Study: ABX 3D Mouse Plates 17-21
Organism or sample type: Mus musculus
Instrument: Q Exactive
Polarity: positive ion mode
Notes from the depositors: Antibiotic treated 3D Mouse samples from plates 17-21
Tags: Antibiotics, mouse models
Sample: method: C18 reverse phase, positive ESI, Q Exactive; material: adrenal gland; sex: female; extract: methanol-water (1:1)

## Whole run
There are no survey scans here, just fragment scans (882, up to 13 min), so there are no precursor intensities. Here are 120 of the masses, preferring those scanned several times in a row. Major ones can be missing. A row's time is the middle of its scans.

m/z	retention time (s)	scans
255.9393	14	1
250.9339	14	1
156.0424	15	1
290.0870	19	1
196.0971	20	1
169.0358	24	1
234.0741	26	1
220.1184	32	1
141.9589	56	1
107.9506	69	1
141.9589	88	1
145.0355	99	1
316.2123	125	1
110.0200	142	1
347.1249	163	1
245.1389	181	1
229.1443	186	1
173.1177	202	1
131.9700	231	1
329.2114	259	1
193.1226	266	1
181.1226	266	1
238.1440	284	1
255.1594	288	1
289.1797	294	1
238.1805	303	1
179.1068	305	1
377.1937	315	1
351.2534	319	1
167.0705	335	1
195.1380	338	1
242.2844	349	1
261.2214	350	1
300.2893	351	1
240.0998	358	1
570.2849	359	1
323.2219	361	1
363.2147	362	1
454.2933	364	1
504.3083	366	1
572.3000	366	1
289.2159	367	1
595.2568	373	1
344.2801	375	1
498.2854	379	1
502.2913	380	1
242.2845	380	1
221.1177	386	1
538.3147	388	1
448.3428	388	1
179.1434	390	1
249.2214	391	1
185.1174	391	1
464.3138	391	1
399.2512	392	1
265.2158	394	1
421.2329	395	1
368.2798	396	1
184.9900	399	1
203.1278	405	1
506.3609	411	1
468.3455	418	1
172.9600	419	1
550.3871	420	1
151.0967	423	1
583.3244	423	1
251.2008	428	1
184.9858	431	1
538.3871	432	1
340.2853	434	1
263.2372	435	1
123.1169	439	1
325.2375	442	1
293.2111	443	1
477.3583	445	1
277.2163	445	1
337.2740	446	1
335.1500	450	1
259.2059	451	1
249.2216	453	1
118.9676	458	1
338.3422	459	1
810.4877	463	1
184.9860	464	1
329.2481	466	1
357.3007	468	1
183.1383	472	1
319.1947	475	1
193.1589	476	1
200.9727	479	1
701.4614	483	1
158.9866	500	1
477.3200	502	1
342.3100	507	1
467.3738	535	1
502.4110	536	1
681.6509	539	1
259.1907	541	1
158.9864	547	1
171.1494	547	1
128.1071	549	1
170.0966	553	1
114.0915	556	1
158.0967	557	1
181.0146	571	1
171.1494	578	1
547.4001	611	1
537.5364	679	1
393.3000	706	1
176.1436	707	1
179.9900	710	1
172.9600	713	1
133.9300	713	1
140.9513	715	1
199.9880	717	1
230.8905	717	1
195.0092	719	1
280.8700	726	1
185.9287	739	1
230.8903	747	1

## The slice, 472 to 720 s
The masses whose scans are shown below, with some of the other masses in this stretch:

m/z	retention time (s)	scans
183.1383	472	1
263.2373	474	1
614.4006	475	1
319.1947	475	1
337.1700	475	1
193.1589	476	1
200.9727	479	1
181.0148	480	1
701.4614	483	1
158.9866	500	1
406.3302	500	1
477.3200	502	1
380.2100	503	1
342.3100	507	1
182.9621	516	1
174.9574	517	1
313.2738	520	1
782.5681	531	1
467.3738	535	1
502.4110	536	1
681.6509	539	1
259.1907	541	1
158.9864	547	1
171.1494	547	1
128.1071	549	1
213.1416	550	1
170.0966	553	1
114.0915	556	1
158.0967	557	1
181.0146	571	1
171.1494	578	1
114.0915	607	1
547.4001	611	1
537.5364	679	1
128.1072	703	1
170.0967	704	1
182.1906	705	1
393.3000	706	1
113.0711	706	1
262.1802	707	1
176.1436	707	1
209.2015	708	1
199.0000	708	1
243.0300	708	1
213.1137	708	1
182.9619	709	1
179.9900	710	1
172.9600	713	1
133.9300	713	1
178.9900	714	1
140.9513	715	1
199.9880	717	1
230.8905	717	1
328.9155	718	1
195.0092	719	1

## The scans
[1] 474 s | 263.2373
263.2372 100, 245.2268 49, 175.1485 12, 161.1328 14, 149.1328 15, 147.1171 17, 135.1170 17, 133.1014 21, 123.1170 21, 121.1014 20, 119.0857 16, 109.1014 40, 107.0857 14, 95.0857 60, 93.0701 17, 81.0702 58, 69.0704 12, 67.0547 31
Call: The ion is C18H31O+. (p = 1.00). Likely class: Fatty Acyls.
Peak formulas, by exact mass:
  67.0547: C5H7+ (C13H24O lost)
  69.0704: C5H9+ (C13H22O lost)
  81.0702: C6H9+ (C12H22O lost)
  93.0701: C7H9+ (C11H22O lost)
  95.0857: C7H11+ (C11H20O lost)
  107.0857: C8H11+ (C10H20O lost)
  109.1014: C8H13+ (C10H18O lost)
  119.0857: C9H11+ (C9H20O lost)
  121.1014: C9H13+ (C9H18O lost)
  123.1170: C9H15+ (C9H16O lost)
  133.1014: C10H13+ (C8H18O lost)
  135.1170: C10H15+ (C8H16O lost)
  147.1171: C11H15+ (C7H16O lost)
  149.1328: C11H17+ (C7H14O lost)
  161.1328: C12H17+ (C6H14O lost)
  175.1485: C13H19+ (C5H12O lost)
  245.2268: C18H29+ (H2O lost)
  263.2372: C18H31O+ (precursor)

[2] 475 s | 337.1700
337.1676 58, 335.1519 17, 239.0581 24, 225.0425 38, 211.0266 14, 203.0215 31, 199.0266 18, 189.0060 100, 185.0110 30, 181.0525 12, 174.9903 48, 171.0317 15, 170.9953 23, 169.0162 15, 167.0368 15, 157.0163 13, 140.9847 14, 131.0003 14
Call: Reads as nickel adduct ion (NiC15H35O2S+). (p = 0.66)

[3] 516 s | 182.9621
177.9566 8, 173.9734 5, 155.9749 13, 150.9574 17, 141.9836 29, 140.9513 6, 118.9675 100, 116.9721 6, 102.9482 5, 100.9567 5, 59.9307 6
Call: Likely inorganic or metal-containing ion. (p = 0.80)

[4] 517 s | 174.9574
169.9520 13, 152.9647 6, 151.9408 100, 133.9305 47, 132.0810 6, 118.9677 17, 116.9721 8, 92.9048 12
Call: Likely inorganic or metal-containing ion. (p = 0.80)

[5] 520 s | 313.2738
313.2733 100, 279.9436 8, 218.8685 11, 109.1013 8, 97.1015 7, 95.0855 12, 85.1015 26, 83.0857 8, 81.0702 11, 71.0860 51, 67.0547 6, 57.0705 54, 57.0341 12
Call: Likely the lipid MG 16:0 (C19H38O4, [M+H-H2O]+). (p = 0.82).
Peak formulas, by exact mass:
  57.0341: C3H5O+
  57.0705: C4H9+
  67.0547: C5H7+
  71.0860: C5H11+
  81.0702: C6H9+
  83.0857: C6H11+
  85.1015: C6H13+
  95.0855: C7H11+
  97.1015: C7H13+
  109.1013: C8H13+
  313.2733: C19H37O3+ (precursor)

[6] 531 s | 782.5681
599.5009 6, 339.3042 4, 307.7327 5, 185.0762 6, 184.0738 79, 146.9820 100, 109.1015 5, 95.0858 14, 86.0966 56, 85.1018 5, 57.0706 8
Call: Ion C42H82NNaO8P+, likely [M+Na]+ of C42H82NO8P; structure open. (p = 0.74). Likely class: Glycerophospholipids.
Peak formulas, by exact mass:
  57.0706: C4H9+
  85.1018: C6H13+
  86.0966: C5H12N+
  95.0858: C7H11+
  109.1015: C8H13+
  146.9820: C2H5NaO4P+
  339.3042: C25H39+
  599.5009: C37H68NaO4+ (C5H14NO4P lost)

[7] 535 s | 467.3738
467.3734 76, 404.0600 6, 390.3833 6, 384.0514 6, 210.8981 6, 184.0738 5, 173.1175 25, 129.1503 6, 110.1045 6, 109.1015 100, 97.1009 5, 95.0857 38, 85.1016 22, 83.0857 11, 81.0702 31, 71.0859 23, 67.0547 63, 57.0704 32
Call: Tentative composition C28H51O5+. (p = 0.81).
Peak formulas, by exact mass:
  57.0704: C4H9+
  67.0547: C5H7+
  71.0859: C5H11+
  81.0702: C6H9+
  83.0857: C6H11+
  85.1016: C6H13+
  95.0857: C7H11+
  97.1009: C7H13+
  109.1015: C8H13+
  173.1175: C9H17O3+
  467.3734: C28H51O5+ (precursor)

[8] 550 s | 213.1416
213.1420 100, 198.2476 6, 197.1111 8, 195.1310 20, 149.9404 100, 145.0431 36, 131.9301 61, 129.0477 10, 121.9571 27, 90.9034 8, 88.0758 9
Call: Losses from the precursor: H2O to 195.1310.

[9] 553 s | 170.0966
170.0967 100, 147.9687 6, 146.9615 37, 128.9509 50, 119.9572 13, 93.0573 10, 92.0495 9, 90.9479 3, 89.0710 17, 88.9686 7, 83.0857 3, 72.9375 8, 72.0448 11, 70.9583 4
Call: The ion is C12H12N+. Some main peaks are unassigned, so the spectrum may be mixed.

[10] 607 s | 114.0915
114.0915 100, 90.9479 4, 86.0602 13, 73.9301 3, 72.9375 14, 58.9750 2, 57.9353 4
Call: Ion C6H12NO+, likely [M+H]+ of C6H11NO; structure open.

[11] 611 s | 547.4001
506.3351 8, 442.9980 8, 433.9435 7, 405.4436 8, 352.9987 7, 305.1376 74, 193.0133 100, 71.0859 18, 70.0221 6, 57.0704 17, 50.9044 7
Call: Ion C33H55O6+, likely [M+H]+ of C33H54O6; structure open. (p = 0.97). Likely class: Benzene and substituted derivatives.
Peak formulas, by exact mass:
  57.0704: C4H9+
  71.0859: C5H11+
  193.0133: C9H5O5+
  305.1376: C17H21O5+

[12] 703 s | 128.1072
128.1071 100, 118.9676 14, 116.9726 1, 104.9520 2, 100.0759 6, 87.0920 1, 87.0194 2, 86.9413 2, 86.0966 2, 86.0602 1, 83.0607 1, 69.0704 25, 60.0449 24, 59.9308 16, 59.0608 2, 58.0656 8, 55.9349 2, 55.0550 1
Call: Tentative composition C7H14NO+. (p = 0.57).
Peak formulas, by exact mass:
  55.0550: C4H7+ (C3H7NO lost)
  58.0656: C3H8N+ (C4H6O lost)
  60.0449: C2H6NO+ (C5H8 lost)
  69.0704: C5H9+ (C2H5NO lost)
  86.0602: C4H8NO+ (C3H6 lost)
  86.0966: C5H12N+ (C2H2O lost)
  100.0759: C5H10NO+ (C2H4 lost)
  128.1071: C7H14NO+ (precursor)

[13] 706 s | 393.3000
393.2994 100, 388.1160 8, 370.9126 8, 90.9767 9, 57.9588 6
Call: Tentative composition C24H41O4+.

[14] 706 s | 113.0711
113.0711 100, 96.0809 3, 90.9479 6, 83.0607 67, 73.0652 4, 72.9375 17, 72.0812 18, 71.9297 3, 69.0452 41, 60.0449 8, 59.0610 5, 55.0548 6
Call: Ion C5H9N2O+, likely [M+H]+ of C5H8N2O; structure open. (p = 0.88).
Peak formulas, by exact mass:
  55.0548: C4H7+ (CH2N2O lost)
  59.0610: C2H7N2+ (C3H2O lost)
  60.0449: C2H6NO+ (C3H3N lost)
  69.0452: C3H5N2+ (C2H4O lost)
  73.0652: C4H9O+ (CN2 lost)
  83.0607: C4H7N2+ (CH2O lost)
  113.0711: C5H9N2O+ (precursor)
Chance of each structure for C5H8N2O [M+H]+:
  OCCn1ccnc1, p=17%
  not listed, p=83%

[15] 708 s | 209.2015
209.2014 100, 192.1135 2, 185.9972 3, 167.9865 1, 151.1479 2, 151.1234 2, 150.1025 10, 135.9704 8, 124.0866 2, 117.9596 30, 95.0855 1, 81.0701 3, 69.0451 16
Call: Fragments with one fitting formula: 151.1479 C11H19+, 151.1234 C9H15N2+, 81.0701 C6H9+, 69.0451 C3H5N2+.

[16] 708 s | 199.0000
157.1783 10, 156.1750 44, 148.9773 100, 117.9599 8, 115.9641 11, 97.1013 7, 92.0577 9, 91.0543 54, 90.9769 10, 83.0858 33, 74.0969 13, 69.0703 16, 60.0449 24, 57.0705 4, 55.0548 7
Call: Unknown.

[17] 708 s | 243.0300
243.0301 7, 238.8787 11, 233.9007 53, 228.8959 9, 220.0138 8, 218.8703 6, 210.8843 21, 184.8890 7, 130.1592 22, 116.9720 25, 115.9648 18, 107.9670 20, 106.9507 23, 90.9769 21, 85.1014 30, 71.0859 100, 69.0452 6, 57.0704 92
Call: Fragments with one fitting formula: 69.0452 C3H5N2+.

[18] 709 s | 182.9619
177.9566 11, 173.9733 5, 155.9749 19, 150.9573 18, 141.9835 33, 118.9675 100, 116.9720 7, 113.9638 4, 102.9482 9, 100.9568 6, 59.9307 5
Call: Likely inorganic or metal-containing ion. (p = 0.80)

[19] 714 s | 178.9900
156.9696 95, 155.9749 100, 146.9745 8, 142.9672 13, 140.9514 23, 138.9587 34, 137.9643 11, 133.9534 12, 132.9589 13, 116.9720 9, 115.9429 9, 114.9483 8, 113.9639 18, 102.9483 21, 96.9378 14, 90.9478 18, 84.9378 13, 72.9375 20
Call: Likely inorganic or metal-containing ion. (p = 0.80)

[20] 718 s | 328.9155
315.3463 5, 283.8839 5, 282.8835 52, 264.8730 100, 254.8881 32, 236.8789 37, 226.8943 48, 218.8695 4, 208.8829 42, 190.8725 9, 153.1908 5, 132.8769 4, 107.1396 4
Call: Likely inorganic or metal-containing ion. (p = 0.80)

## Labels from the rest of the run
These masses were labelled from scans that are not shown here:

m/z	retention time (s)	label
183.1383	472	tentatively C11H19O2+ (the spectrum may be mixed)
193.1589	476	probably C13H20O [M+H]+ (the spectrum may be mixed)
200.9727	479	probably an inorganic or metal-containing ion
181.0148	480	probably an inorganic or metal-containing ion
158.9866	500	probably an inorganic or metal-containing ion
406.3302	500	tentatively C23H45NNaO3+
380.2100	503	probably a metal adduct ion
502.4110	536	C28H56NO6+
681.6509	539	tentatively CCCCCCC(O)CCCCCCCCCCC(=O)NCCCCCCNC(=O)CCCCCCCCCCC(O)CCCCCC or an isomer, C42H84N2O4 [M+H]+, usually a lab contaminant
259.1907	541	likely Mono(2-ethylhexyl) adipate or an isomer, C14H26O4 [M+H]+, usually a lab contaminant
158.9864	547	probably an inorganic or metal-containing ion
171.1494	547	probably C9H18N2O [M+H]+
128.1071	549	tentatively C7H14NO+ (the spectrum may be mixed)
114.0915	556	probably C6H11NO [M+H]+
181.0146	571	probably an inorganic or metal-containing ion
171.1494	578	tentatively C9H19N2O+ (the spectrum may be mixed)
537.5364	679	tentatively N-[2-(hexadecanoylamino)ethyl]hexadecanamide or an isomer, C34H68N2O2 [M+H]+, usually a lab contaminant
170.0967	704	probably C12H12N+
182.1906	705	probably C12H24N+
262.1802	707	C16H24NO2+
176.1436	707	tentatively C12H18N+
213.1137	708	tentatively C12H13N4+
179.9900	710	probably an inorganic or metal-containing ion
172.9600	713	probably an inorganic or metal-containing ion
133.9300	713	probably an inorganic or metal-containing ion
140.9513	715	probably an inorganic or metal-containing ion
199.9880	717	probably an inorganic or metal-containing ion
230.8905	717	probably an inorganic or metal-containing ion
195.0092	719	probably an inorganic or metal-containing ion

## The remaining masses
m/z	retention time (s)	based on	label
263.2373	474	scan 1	C18H31O+
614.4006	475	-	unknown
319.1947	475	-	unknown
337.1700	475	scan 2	probably a nickel adduct ion
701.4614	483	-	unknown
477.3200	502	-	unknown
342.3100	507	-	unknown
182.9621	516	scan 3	probably an inorganic or metal-containing ion
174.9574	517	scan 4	probably an inorganic or metal-containing ion
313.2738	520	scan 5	likely MG 16:0, C19H38O4 [M+H-H2O]+
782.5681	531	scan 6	probably C42H82NO8P [M+Na]+
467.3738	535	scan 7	tentatively C28H51O5+
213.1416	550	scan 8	unknown
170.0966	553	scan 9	probably C12H12N+ (the spectrum may be mixed)
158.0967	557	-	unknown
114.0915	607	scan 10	probably C6H11NO [M+H]+
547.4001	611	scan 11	probably C33H54O6 [M+H]+
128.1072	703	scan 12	tentatively C7H14NO+
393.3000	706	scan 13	tentatively C24H41O4+
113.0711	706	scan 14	probably C5H8N2O [M+H]+
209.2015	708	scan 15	unknown
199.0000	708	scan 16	unknown
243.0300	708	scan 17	unknown
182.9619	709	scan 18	probably an inorganic or metal-containing ion
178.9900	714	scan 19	probably an inorganic or metal-containing ion
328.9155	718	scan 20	probably an inorganic or metal-containing ion